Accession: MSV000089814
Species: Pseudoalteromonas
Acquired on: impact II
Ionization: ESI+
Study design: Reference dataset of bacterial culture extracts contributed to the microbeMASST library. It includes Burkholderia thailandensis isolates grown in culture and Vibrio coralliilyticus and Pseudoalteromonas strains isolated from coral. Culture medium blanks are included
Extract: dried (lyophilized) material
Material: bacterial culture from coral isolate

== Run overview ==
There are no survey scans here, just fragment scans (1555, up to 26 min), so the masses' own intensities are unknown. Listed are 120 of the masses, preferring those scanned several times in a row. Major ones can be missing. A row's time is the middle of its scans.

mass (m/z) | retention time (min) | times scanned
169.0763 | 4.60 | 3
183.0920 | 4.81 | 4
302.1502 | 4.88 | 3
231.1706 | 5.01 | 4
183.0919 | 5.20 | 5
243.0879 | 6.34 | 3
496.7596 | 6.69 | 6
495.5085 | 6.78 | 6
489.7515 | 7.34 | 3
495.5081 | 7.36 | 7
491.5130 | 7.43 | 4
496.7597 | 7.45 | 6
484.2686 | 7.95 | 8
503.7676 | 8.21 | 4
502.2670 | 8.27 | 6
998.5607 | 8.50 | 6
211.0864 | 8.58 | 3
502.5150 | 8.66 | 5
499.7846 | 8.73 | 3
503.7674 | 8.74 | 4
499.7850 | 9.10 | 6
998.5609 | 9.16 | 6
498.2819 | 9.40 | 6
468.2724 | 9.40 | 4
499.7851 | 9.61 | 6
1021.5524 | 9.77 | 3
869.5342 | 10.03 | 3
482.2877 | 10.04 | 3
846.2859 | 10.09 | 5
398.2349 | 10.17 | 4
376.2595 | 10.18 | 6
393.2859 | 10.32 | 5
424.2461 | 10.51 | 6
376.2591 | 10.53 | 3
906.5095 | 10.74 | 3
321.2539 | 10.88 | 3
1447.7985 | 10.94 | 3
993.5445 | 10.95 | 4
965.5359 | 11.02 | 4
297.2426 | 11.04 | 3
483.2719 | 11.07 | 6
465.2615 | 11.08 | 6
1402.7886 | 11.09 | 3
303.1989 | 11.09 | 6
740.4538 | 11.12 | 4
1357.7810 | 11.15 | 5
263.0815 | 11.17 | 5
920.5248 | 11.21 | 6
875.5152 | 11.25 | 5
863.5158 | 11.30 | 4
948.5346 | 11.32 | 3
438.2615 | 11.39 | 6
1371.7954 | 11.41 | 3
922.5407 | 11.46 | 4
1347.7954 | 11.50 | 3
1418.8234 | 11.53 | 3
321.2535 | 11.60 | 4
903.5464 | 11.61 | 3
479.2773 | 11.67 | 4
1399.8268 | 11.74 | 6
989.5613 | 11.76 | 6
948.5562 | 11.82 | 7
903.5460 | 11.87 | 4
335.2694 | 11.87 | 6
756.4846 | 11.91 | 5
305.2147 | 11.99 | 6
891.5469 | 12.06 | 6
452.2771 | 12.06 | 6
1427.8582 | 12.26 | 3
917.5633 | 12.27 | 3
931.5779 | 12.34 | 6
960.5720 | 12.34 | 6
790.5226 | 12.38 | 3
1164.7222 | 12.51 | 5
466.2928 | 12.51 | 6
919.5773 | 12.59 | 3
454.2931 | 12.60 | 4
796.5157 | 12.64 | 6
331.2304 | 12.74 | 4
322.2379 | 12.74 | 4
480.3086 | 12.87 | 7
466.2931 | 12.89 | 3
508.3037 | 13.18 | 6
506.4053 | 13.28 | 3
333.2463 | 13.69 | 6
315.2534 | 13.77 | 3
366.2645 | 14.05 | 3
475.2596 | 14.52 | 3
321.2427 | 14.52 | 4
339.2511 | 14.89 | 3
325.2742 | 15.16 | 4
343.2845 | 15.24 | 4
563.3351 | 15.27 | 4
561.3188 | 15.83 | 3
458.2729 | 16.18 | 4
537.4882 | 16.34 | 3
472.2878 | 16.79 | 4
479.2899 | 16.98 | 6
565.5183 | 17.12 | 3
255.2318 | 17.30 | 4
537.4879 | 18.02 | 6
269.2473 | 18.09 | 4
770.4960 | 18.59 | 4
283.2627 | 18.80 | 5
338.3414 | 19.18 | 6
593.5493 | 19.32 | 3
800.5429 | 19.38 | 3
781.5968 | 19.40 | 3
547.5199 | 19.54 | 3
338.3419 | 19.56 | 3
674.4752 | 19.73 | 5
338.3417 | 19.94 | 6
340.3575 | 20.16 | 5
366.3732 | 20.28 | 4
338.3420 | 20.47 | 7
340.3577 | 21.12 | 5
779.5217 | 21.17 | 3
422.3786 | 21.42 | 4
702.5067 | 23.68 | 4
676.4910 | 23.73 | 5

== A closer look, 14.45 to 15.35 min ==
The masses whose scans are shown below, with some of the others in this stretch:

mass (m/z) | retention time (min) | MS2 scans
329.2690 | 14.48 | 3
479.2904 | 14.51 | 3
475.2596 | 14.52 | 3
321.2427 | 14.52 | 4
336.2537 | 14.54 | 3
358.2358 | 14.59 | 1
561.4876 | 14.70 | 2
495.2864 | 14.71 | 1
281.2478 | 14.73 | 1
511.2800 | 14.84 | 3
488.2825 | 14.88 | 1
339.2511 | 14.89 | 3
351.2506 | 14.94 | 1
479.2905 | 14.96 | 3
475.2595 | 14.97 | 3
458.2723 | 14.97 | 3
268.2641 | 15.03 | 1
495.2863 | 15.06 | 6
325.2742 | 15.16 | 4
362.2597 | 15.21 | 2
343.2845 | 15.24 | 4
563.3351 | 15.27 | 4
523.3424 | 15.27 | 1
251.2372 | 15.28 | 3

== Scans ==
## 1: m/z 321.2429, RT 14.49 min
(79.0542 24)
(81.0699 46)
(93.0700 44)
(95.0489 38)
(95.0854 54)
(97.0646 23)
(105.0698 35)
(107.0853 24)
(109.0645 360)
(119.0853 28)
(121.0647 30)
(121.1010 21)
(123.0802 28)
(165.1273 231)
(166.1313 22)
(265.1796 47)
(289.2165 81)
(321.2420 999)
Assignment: C20H33O3+; most likely C20H32O3 as [M+H]+. No structure assigned. (p = 0.84).
Assigned peaks:
  m/z 79.0542 C6H7+
  m/z 81.0699 C6H9+
  m/z 93.0700 C7H9+
  m/z 95.0489 C6H7O+
  m/z 95.0854 C7H11+
  m/z 97.0646 C6H9O+
  m/z 105.0698 C8H9+
  m/z 107.0853 C8H11+
  m/z 109.0645 C7H9O+
  m/z 119.0853 C9H11+
  m/z 121.0647 C8H9O+
  m/z 121.1010 C9H13+
  m/z 123.0802 C8H11O+ (loss of C12H22O2)
  m/z 165.1273 C11H17O+ (loss of C9H16O2)
  m/z 265.1796 C16H25O3+ (loss of C4H8)
  m/z 289.2165 C19H29O2+ (loss of CH4O)
  m/z 321.2420 precursor

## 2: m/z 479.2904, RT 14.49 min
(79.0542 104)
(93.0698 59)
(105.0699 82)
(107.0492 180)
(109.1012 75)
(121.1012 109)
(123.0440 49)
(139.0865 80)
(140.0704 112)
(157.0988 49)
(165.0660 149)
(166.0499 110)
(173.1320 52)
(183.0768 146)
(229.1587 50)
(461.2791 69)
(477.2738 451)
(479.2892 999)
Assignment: C29H39N2O4+; most likely C29H38N2O4 as [M+H]+. No structure assigned. (p = 0.99).
Structure candidates for C29H38N2O4 [M+H]+, most likely first:
  Ikarugamycin, CCC1C(C)CC2C1C=CC1C3CC=CC(=O)NCCCC4NC(=O)C(=C(O)C=CC3CC12)C4=O: 0.46
  pactamide C, CCC1CC2CC3C=CC=CC(=O)NCCCC4NC(=O)C(=C4O)C(=O)C=CC=CCC3C2C1C: 0.09
  not listed: 0.45
Assigned peaks:
  m/z 79.0542 C6H7+
  m/z 93.0698 C7H9+
  m/z 105.0699 C8H9+
  m/z 107.0492 C7H7O+
  m/z 109.1012 C8H13+
  m/z 121.1012 C9H13+
  m/z 123.0440 C7H7O2+
  m/z 139.0865 C7H11N2O+
  m/z 140.0704 C7H10NO2+
  m/z 165.0660 C8H9N2O2+
  m/z 166.0499 C8H8NO3+
  m/z 173.1320 C13H17+
  m/z 183.0768 C8H11N2O3+
  m/z 229.1587 C16H21O+
  m/z 461.2791 C29H37N2O3+ (loss of H2O)
  m/z 479.2892 precursor

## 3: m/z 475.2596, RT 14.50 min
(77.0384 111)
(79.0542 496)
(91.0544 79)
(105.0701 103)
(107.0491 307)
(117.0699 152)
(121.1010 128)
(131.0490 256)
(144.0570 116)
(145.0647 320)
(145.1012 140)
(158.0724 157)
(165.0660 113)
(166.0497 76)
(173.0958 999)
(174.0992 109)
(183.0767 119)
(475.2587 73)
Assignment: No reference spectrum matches. Formula candidates: C29H35N2O4+ 0.60. Top candidate: [M+H]+ of C29H34N2O4. Under C29H35N2O4+: assigned product ions: 183.0767 C8H11N2O3+, 173.0958 C12H13O+, 166.0497 C8H8NO3+, 165.0660 C8H9N2O2+, 145.1012 C11H13+, 145.0647 C10H9O+, 131.0490 C9H7O+, 121.1010 C9H13+, 117.0699 C9H9+, 107.0491 C7H7O+, 105.0701 C8H9+, 91.0544 C7H7+, 79.0542 C6H7+, 77.0384 C6H5+.

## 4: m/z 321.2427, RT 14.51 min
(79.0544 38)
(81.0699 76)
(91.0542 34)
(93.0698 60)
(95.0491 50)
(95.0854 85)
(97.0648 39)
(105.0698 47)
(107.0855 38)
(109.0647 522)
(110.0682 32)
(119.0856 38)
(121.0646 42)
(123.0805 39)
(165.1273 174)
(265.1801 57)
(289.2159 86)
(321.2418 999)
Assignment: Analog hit: FA 18:3 methyl ester | [M+H]+ | delta +27.9949 | +CO. That gives C20H32O3 ([M+H]+). The formula is firmer than the structure.
Assigned peaks:
  m/z 79.0544 C6H7+
  m/z 81.0699 C6H9+
  m/z 91.0542 C7H7+
  m/z 93.0698 C7H9+
  m/z 95.0491 C6H7O+
  m/z 95.0854 C7H11+
  m/z 97.0648 C6H9O+
  m/z 105.0698 C8H9+
  m/z 107.0855 C8H11+
  m/z 109.0647 C7H9O+
  m/z 119.0856 C9H11+
  m/z 121.0646 C8H9O+
  m/z 123.0805 C8H11O+ (loss of C12H22O2)
  m/z 165.1273 C11H17O+ (loss of C9H16O2)
  m/z 289.2159 C19H29O2+ (loss of CH4O)
  m/z 321.2418 precursor

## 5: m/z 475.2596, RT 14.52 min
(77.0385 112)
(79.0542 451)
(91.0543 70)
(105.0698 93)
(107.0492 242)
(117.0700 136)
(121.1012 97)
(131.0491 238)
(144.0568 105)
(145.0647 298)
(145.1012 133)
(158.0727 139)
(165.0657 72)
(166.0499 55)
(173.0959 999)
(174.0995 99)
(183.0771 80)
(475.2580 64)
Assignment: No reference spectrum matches. Formula candidates: C29H35N2O4+ 0.60. Top candidate: [M+H]+ of C29H34N2O4. Under C29H35N2O4+: assigned product ions: 183.0771 C8H11N2O3+, 173.0959 C12H13O+, 166.0499 C8H8NO3+, 165.0657 C8H9N2O2+, 145.1012 C11H13+, 145.0647 C10H9O+, 131.0491 C9H7O+, 121.1012 C9H13+, 117.0700 C9H9+, 107.0492 C7H7O+, 105.0698 C8H9+, 91.0543 C7H7+, 79.0542 C6H7+, 77.0385 C6H5+.

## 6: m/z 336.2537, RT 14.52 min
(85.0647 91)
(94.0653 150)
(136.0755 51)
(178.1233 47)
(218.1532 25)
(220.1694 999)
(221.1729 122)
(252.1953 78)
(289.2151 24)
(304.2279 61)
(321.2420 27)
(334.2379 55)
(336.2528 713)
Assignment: C20H34NO3+; most likely C20H33NO3 as [M+H]+. No structure assigned. (p = 0.72).
Assigned peaks:
  m/z 85.0647 C5H9O+
  m/z 94.0653 C6H8N+
  m/z 136.0755 C8H10NO+
  m/z 178.1233 C11H16NO+ (loss of C9H18O2)
  m/z 220.1694 C14H22NO+ (loss of C6H12O2)
  m/z 252.1953 C15H26NO2+ (loss of C5H8O)
  m/z 304.2279 C19H30NO2+ (loss of CH4O)
  m/z 336.2528 precursor

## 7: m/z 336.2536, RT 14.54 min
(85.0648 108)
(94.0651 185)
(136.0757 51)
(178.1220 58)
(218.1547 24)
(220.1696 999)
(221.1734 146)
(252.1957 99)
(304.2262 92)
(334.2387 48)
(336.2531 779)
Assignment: C20H34NO3+; most likely C20H33NO3 as [M+H]+. No structure assigned. (p = 0.72).
Assigned peaks:
  m/z 85.0648 C5H9O+
  m/z 94.0651 C6H8N+
  m/z 136.0757 C8H10NO+
  m/z 178.1220 C11H16NO+ (loss of C9H18O2)
  m/z 220.1696 C14H22NO+ (loss of C6H12O2)
  m/z 252.1957 C15H26NO2+ (loss of C5H8O)
  m/z 304.2262 C19H30NO2+ (loss of CH4O)
  m/z 336.2531 precursor

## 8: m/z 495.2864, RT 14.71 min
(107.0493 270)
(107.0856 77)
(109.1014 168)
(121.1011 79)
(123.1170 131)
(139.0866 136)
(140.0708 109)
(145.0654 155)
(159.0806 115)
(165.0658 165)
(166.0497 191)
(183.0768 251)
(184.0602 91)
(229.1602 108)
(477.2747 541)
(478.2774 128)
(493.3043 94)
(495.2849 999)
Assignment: C29H39N2O5+; most likely C29H38N2O5 as [M+H]+. No structure assigned. (p = 0.92).
Structure candidates for C29H38N2O5 [M+H]+, most likely first:
  Ikarugamycin epoxide, CCC1C(C)CC2C3CC4C=CC(O)=C5C(=O)NC(CCCNC(=O)C=CCC4C3C3OC3C12)C5=O: 0.13
  Xanthobaccin C, CCC1CC2CC3C4CC=CC(=O)NCCCC5NC(=O)C(=C5O)C(=O)C=CC4CC(=O)C3C2C1C: 0.13
  not listed: 0.74
Assigned peaks:
  m/z 107.0493 C7H7O+
  m/z 107.0856 C8H11+
  m/z 109.1014 C8H13+
  m/z 121.1011 C9H13+
  m/z 123.1170 C9H15+
  m/z 139.0866 C7H11N2O+
  m/z 140.0708 C7H10NO2+
  m/z 145.0654 C10H9O+
  m/z 159.0806 C11H11O+
  m/z 165.0658 C8H9N2O2+
  m/z 166.0497 C8H8NO3+
  m/z 183.0768 C8H11N2O3+
  m/z 184.0602 C8H10NO4+
  m/z 477.2747 C29H37N2O4+ (loss of H2O)
  m/z 495.2849 precursor

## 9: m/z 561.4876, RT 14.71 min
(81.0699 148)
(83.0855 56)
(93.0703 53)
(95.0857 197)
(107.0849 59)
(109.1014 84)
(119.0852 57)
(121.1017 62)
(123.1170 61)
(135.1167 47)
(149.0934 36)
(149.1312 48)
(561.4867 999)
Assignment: The ion is C36H65O4+. (p = 1.00). Class: Fatty Acyls.
Assigned peaks:
  m/z 81.0699 C6H9+
  m/z 83.0855 C6H11+
  m/z 93.0703 C7H9+
  m/z 95.0857 C7H11+
  m/z 107.0849 C8H11+
  m/z 109.1014 C8H13+
  m/z 119.0852 C9H11+
  m/z 121.1017 C9H13+
  m/z 123.1170 C9H15+
  m/z 135.1167 C10H15+
  m/z 561.4867 precursor

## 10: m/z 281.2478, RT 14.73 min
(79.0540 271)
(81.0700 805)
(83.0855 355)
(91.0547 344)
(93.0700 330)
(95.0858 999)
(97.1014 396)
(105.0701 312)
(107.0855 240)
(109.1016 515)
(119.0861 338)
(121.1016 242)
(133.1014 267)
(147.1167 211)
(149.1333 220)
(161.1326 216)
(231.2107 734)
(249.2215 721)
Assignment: A weak lead: FA 17:2 methyl ester, C18H32O2, [M+H]+. (p = 0.52).
Assigned peaks:
  m/z 79.0540 C6H7+
  m/z 81.0700 C6H9+
  m/z 83.0855 C6H11+ (loss of C12H22O2)
  m/z 91.0547 C7H7+
  m/z 93.0700 C7H9+ (loss of C11H24O2)
  m/z 95.0858 C7H11+ (loss of C11H22O2)
  m/z 97.1014 C7H13+ (loss of C11H20O2)
  m/z 105.0701 C8H9+
  m/z 107.0855 C8H11+ (loss of C10H22O2)
  m/z 109.1016 C8H13+ (loss of C10H20O2)
  m/z 119.0861 C9H11+
  m/z 121.1016 C9H13+ (loss of C9H20O2)
  m/z 133.1014 C10H13+
  m/z 147.1167 C11H15+
  m/z 149.1333 C11H17+ (loss of C7H16O2)
  m/z 231.2107 C17H27+
  m/z 249.2215 C17H29O+ (loss of CH4O)

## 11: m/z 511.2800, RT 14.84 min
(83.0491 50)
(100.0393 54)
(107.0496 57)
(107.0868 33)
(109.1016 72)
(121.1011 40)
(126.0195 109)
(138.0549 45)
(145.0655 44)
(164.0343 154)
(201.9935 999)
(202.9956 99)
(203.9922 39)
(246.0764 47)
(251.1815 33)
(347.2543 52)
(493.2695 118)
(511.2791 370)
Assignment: C29H39N2O6+; most likely C29H38N2O6 as [M+H]+. No structure assigned. Some main peaks are unassigned, so the spectrum may be mixed.

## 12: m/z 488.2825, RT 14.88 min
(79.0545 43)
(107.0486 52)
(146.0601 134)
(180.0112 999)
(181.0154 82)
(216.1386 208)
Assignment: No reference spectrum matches. Formula candidates: C28H42NO4S+ 0.40; C22H43NNaO9+ 0.14.

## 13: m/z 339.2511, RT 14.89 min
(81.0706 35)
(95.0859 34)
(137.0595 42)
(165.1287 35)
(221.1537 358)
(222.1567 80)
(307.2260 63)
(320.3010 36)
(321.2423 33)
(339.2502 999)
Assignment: The ion is C18H36NaO4+. Another ion of the same compound would help confirm this.

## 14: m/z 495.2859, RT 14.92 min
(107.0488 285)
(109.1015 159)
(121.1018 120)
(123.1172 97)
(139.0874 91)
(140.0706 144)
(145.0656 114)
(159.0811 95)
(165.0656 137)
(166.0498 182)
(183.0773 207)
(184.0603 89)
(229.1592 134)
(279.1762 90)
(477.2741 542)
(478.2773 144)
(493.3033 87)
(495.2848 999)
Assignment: C29H39N2O5+; most likely C29H38N2O5 as [M+H]+. No structure assigned. (p = 0.94).
Structure candidates for C29H38N2O5 [M+H]+, most likely first:
  Ikarugamycin epoxide, CCC1C(C)CC2C3CC4C=CC(O)=C5C(=O)NC(CCCNC(=O)C=CCC4C3C3OC3C12)C5=O: 0.13
  Xanthobaccin C, CCC1CC2CC3C4CC=CC(=O)NCCCC5NC(=O)C(=C5O)C(=O)C=CC4CC(=O)C3C2C1C: 0.13
  not listed: 0.74
Assigned peaks:
  m/z 107.0488 C7H7O+
  m/z 109.1015 C8H13+
  m/z 121.1018 C9H13+
  m/z 123.1172 C9H15+
  m/z 139.0874 C7H11N2O+
  m/z 140.0706 C7H10NO2+
  m/z 145.0656 C10H9O+
  m/z 159.0811 C11H11O+
  m/z 165.0656 C8H9N2O2+
  m/z 166.0498 C8H8NO3+
  m/z 183.0773 C8H11N2O3+
  m/z 184.0603 C8H10NO4+
  m/z 229.1592 C16H21O+
  m/z 477.2741 C29H37N2O4+ (loss of H2O)
  m/z 495.2848 precursor

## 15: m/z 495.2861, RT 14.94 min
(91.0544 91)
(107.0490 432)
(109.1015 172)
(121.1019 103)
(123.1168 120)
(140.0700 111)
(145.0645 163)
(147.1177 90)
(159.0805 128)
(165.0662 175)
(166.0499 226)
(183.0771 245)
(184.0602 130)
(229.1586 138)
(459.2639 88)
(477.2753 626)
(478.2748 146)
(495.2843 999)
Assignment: C29H39N2O5+; most likely C29H38N2O5 as [M+H]+. No structure assigned. (p = 0.93).
Structure candidates for C29H38N2O5 [M+H]+, most likely first:
  Ikarugamycin epoxide, CCC1C(C)CC2C3CC4C=CC(O)=C5C(=O)NC(CCCNC(=O)C=CCC4C3C3OC3C12)C5=O: 0.13
  Xanthobaccin C, CCC1CC2CC3C4CC=CC(=O)NCCCC5NC(=O)C(=C5O)C(=O)C=CC4CC(=O)C3C2C1C: 0.13
  not listed: 0.74
Assigned peaks:
  m/z 91.0544 C7H7+
  m/z 107.0490 C7H7O+
  m/z 109.1015 C8H13+
  m/z 121.1019 C9H13+
  m/z 123.1168 C9H15+
  m/z 140.0700 C7H10NO2+
  m/z 145.0645 C10H9O+
  m/z 147.1177 C11H15+
  m/z 159.0805 C11H11O+
  m/z 165.0662 C8H9N2O2+
  m/z 166.0499 C8H8NO3+
  m/z 183.0771 C8H11N2O3+
  m/z 184.0602 C8H10NO4+
  m/z 229.1586 C16H21O+
  m/z 459.2639 C29H35N2O3+ (loss of 2 H2O)
  m/z 477.2753 C29H37N2O4+ (loss of H2O)
  m/z 495.2843 precursor

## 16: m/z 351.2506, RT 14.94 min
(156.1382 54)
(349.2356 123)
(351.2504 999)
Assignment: The ion is C19H36NaO4+. Another ion of the same compound would help confirm this.

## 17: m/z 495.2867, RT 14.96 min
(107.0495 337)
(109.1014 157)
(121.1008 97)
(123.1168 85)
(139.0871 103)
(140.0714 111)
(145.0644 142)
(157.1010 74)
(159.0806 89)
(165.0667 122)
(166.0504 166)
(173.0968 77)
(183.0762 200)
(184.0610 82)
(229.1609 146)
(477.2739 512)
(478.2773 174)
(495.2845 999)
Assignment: C29H39N2O5+; most likely C29H38N2O5 as [M+H]+. No structure assigned. (p = 0.92).
Structure candidates for C29H38N2O5 [M+H]+, most likely first:
  Ikarugamycin epoxide, CCC1C(C)CC2C3CC4C=CC(O)=C5C(=O)NC(CCCNC(=O)C=CCC4C3C3OC3C12)C5=O: 0.13
  Xanthobaccin C, CCC1CC2CC3C4CC=CC(=O)NCCCC5NC(=O)C(=C5O)C(=O)C=CC4CC(=O)C3C2C1C: 0.13
  not listed: 0.74
Assigned peaks:
  m/z 107.0495 C7H7O+
  m/z 109.1014 C8H13+
  m/z 121.1008 C9H13+
  m/z 123.1168 C9H15+
  m/z 139.0871 C7H11N2O+
  m/z 140.0714 C7H10NO2+
  m/z 145.0644 C10H9O+
  m/z 157.1010 C12H13+
  m/z 159.0806 C11H11O+
  m/z 165.0667 C8H9N2O2+
  m/z 166.0504 C8H8NO3+
  m/z 173.0968 C12H13O+
  m/z 183.0762 C8H11N2O3+
  m/z 184.0610 C8H10NO4+
  m/z 477.2739 C29H37N2O4+ (loss of H2O)
  m/z 495.2845 precursor

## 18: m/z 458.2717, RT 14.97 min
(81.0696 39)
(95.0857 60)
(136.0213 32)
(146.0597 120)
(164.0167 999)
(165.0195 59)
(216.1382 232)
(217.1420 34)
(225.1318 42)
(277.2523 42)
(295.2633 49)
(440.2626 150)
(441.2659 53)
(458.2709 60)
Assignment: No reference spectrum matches. Formula candidates: C27H40NO3S+ 0.52. Under C27H40NO3S+: fragments: 440.2626 C27H38NO2S+, 295.2633 C19H35O2+, 277.2523 C19H33O+, 225.1318 C13H21OS+, 216.1382 C14H18NO+, 164.0167 C8H6NOS+, 146.0597 C9H8NO+, 95.0857 C7H11+. Mass differences fit H2O to 440.2626.

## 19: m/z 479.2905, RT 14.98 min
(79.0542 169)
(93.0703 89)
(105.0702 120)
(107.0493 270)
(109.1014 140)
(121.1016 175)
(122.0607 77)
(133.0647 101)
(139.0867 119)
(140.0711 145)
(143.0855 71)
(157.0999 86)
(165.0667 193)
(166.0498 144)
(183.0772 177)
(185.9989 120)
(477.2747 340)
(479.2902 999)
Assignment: C29H39N2O4+; most likely C29H38N2O4 as [M+H]+. No structure assigned. (p = 0.99).
Structure candidates for C29H38N2O4 [M+H]+, most likely first:
  Ikarugamycin, CCC1C(C)CC2C1C=CC1C3CC=CC(=O)NCCCC4NC(=O)C(=C(O)C=CC3CC12)C4=O: 0.46
  pactamide C, CCC1CC2CC3C=CC=CC(=O)NCCCC4NC(=O)C(=C4O)C(=O)C=CC=CCC3C2C1C: 0.09
  not listed: 0.45
Assigned peaks:
  m/z 79.0542 C6H7+
  m/z 93.0703 C7H9+
  m/z 105.0702 C8H9+
  m/z 107.0493 C7H7O+
  m/z 109.1014 C8H13+
  m/z 121.1016 C9H13+
  m/z 122.0607 C7H8NO+
  m/z 133.0647 C9H9O+
  m/z 139.0867 C7H11N2O+
  m/z 140.0711 C7H10NO2+
  m/z 143.0855 C11H11+
  m/z 165.0667 C8H9N2O2+
  m/z 166.0498 C8H8NO3+
  m/z 183.0772 C8H11N2O3+
  m/z 479.2902 precursor

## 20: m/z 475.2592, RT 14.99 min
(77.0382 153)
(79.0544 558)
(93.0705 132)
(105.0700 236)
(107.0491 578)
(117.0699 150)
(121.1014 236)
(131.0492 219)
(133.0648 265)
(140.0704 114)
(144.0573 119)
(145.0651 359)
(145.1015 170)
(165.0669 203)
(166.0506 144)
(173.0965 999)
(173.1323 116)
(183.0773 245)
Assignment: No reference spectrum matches. Formula candidates: C29H35N2O4+ 0.58. Top candidate: [M+H]+ of C29H34N2O4. Under C29H35N2O4+: peaks explained: 183.0773 C8H11N2O3+, 173.1323 C13H17+, 173.0965 C12H13O+, 166.0506 C8H8NO3+, 165.0669 C8H9N2O2+, 145.1015 C11H13+, 145.0651 C10H9O+, 140.0704 C7H10NO2+, 133.0648 C9H9O+, 131.0492 C9H7O+, 121.1014 C9H13+, 117.0699 C9H9+, 107.0491 C7H7O+, 105.0700 C8H9+, 93.0705 C7H9+, 79.0544 C6H7+, 77.0382 C6H5+.

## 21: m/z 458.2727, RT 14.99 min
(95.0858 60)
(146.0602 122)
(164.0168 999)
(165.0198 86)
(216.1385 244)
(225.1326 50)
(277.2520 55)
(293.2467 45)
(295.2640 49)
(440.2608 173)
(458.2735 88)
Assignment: Formula only (level 4): C21H41NO8, [M+Na]+.
Assigned peaks:
  m/z 95.0858 C7H11+
  m/z 146.0602 C9H8NO+
  m/z 164.0168 C2H7NNaO6+
  m/z 216.1385 C14H18NO+
  m/z 225.1326 C9H21O6+
  m/z 277.2520 C19H33O+
  m/z 293.2467 C19H33O2+
  m/z 295.2640 C19H35O2+ (loss of C2H6NNaO6)
  m/z 440.2608 C21H39NNaO7+ (loss of H2O)
  m/z 458.2735 precursor

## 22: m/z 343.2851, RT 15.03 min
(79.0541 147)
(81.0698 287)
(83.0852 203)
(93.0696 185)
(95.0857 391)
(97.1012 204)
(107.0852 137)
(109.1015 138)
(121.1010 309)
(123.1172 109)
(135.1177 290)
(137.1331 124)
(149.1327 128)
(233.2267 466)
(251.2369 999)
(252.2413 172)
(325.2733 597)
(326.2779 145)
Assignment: [M+H]+ of MG 17:1, C20H38O4. (p = 0.98).
Assigned peaks:
  m/z 79.0541 C6H7+
  m/z 81.0698 C6H9+
  m/z 83.0852 C6H11+
  m/z 93.0696 C7H9+
  m/z 95.0857 C7H11+
  m/z 97.1012 C7H13+
  m/z 107.0852 C8H11+
  m/z 109.1015 C8H13+
  m/z 121.1010 C9H13+
  m/z 123.1172 C9H15+
  m/z 135.1177 C10H15+
  m/z 137.1331 C10H17+
  m/z 149.1327 C11H17+
  m/z 233.2267 C17H29+
  m/z 251.2369 C17H31O+ (loss of C3H8O3)
  m/z 325.2733 C20H37O3+ (loss of H2O)

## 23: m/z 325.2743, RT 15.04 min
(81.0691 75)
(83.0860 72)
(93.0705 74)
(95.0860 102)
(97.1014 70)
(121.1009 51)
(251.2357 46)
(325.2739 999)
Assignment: The ion is C20H37O3+. (p = 0.99).
Assigned peaks:
  m/z 81.0691 C6H9+
  m/z 83.0860 C6H11+
  m/z 93.0705 C7H9+
  m/z 95.0860 C7H11+
  m/z 97.1014 C7H13+
  m/z 121.1009 C9H13+
  m/z 251.2357 C17H31O+ (loss of C3H6O2)
  m/z 325.2739 precursor

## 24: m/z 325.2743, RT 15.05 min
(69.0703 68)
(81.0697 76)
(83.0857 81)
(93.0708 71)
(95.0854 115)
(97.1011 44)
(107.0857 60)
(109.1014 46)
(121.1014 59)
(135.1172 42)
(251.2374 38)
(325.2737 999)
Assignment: The ion is C20H37O3+. (p = 0.99). Class: Glycerolipids.
Assigned peaks:
  m/z 69.0703 C5H9+
  m/z 81.0697 C6H9+
  m/z 83.0857 C6H11+
  m/z 93.0708 C7H9+
  m/z 95.0854 C7H11+
  m/z 97.1011 C7H13+
  m/z 107.0857 C8H11+
  m/z 109.1014 C8H13+
  m/z 121.1014 C9H13+
  m/z 135.1172 C10H15+ (loss of C10H22O3)
  m/z 251.2374 C17H31O+ (loss of C3H6O2)
  m/z 325.2737 precursor

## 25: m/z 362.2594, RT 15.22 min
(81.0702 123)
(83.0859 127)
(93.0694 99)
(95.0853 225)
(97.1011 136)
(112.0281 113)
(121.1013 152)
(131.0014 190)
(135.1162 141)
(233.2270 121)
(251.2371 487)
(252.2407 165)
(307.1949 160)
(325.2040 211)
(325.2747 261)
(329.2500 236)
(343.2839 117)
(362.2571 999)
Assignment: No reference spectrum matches. Formula: undetermined. By mass alone: 135.1162 C10H15+, 121.1013 C9H13+, 97.1011 C7H13+, 95.0853 C7H11+, 93.0694 C7H9+, 83.0859 C6H11+, 81.0702 C6H9+.

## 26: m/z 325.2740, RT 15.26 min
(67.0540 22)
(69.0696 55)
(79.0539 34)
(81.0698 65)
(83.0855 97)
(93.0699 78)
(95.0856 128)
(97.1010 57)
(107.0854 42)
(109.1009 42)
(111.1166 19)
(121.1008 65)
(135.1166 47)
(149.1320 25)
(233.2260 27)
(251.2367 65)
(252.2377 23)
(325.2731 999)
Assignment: C20H37O3+; most likely C20H38O4 as [M+H-H2O]+. No structure assigned. (p = 0.85). Class: Glycerolipids.
Assigned peaks:
  m/z 67.0540 C5H7+
  m/z 69.0696 C5H9+
  m/z 79.0539 C6H7+
  m/z 81.0698 C6H9+
  m/z 83.0855 C6H11+
  m/z 93.0699 C7H9+
  m/z 95.0856 C7H11+
  m/z 97.1010 C7H13+
  m/z 107.0854 C8H11+
  m/z 109.1009 C8H13+
  m/z 111.1166 C8H15+
  m/z 121.1008 C9H13+
  m/z 135.1166 C10H15+ (loss of C10H22O3)
  m/z 149.1320 C11H17+ (loss of C9H20O3)
  m/z 233.2260 C17H29+ (loss of C3H8O3)
  m/z 251.2367 C17H31O+ (loss of C3H6O2)
  m/z 325.2731 precursor

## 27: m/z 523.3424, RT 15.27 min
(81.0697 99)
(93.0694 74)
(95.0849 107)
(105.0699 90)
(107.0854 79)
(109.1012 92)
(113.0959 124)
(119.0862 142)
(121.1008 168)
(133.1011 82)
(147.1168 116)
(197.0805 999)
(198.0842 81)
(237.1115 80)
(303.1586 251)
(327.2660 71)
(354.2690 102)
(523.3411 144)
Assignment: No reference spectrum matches. Formula candidates: C33H47O5+ 0.71. Under C33H47O5+: assigned product ions: 303.1586 C18H23O4+, 237.1115 C13H17O4+, 197.0805 C10H13O4+, 147.1168 C11H15+, 133.1011 C10H13+, 121.1008 C9H13+, 119.0862 C9H11+, 113.0959 C7H13O+, 109.1012 C8H13+, 107.0854 C8H11+, 105.0699 C8H9+, 95.0849 C7H11+, 93.0694 C7H9+, 81.0697 C6H9+.

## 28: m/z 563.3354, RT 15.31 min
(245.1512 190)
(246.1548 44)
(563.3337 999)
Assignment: C33H48NaO6+; most likely C33H48O6 as [M+Na]+. No structure assigned. This scan alone may not settle the call. (p = 0.88).
Structure candidates for C33H48O6 [M+Na]+, most likely first:
  Leptomycin, CCC(C=CC1OC(=O)C=CC1C)=CC(C)CC=CC(C)=CC(C)C(=O)C(C)C(O)C(C)CC(C)=CC(=O)O: 0.20
  not listed: 0.80
Assigned peaks:
  m/z 245.1512 C14H22NaO2+
  m/z 563.3337 precursor

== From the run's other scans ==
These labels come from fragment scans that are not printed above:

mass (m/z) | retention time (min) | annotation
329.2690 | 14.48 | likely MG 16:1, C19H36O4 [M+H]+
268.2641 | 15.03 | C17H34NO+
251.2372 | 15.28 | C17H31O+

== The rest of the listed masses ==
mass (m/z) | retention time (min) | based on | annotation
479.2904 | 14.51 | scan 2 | probably C29H38N2O4 [M+H]+
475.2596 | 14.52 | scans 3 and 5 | unknown
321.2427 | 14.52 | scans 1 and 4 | probably C20H32O3 [M+H]+
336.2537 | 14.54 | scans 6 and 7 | probably C20H33NO3 [M+H]+
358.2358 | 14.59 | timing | probably [M+Na]+ of the molecule that gives 336.2537 (C20H33NO3)
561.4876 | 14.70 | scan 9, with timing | probably [2M+H]+ of the molecule that gives 281.2478 (tentatively FA 17:2 methyl ester)
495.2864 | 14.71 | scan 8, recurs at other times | probably C29H38N2O5 [M+H]+ (perhaps background, or a peak's tail)
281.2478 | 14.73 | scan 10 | tentatively FA 17:2 methyl ester, C18H32O2 [M+H]+
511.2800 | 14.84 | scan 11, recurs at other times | probably C29H38N2O6 [M+H]+ (the spectrum may be mixed) (perhaps background, or a peak's tail)
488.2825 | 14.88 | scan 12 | unknown
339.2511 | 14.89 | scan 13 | probably C18H36NaO4+
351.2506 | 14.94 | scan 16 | probably C19H36NaO4+
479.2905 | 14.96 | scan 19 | probably C29H38N2O4 [M+H]+
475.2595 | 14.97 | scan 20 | unknown
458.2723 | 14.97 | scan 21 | probably C21H41NO8 [M+Na]+
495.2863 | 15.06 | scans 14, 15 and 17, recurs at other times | probably C29H38N2O5 [M+H]+ (perhaps background, or a peak's tail)
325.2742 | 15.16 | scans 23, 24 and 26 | probably C20H38O4 [M+H-H2O]+
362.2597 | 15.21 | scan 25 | unknown
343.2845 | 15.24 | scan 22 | MG 17:1, C20H38O4 [M+H]+
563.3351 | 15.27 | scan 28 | probably C33H48O6 [M+Na]+
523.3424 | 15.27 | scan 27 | unknown

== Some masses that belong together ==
- At 14.54 min, 2 masses probably come from one molecule, C20H33NO3: 336.2537 [M+H]+ and 358.2358 [M+Na]+.
- At 14.73 min, 2 masses probably come from one molecule, tentatively FA 17:2 methyl ester (C18H32O2): 281.2478 [M+H]+ and 561.4876 [2M+H]+.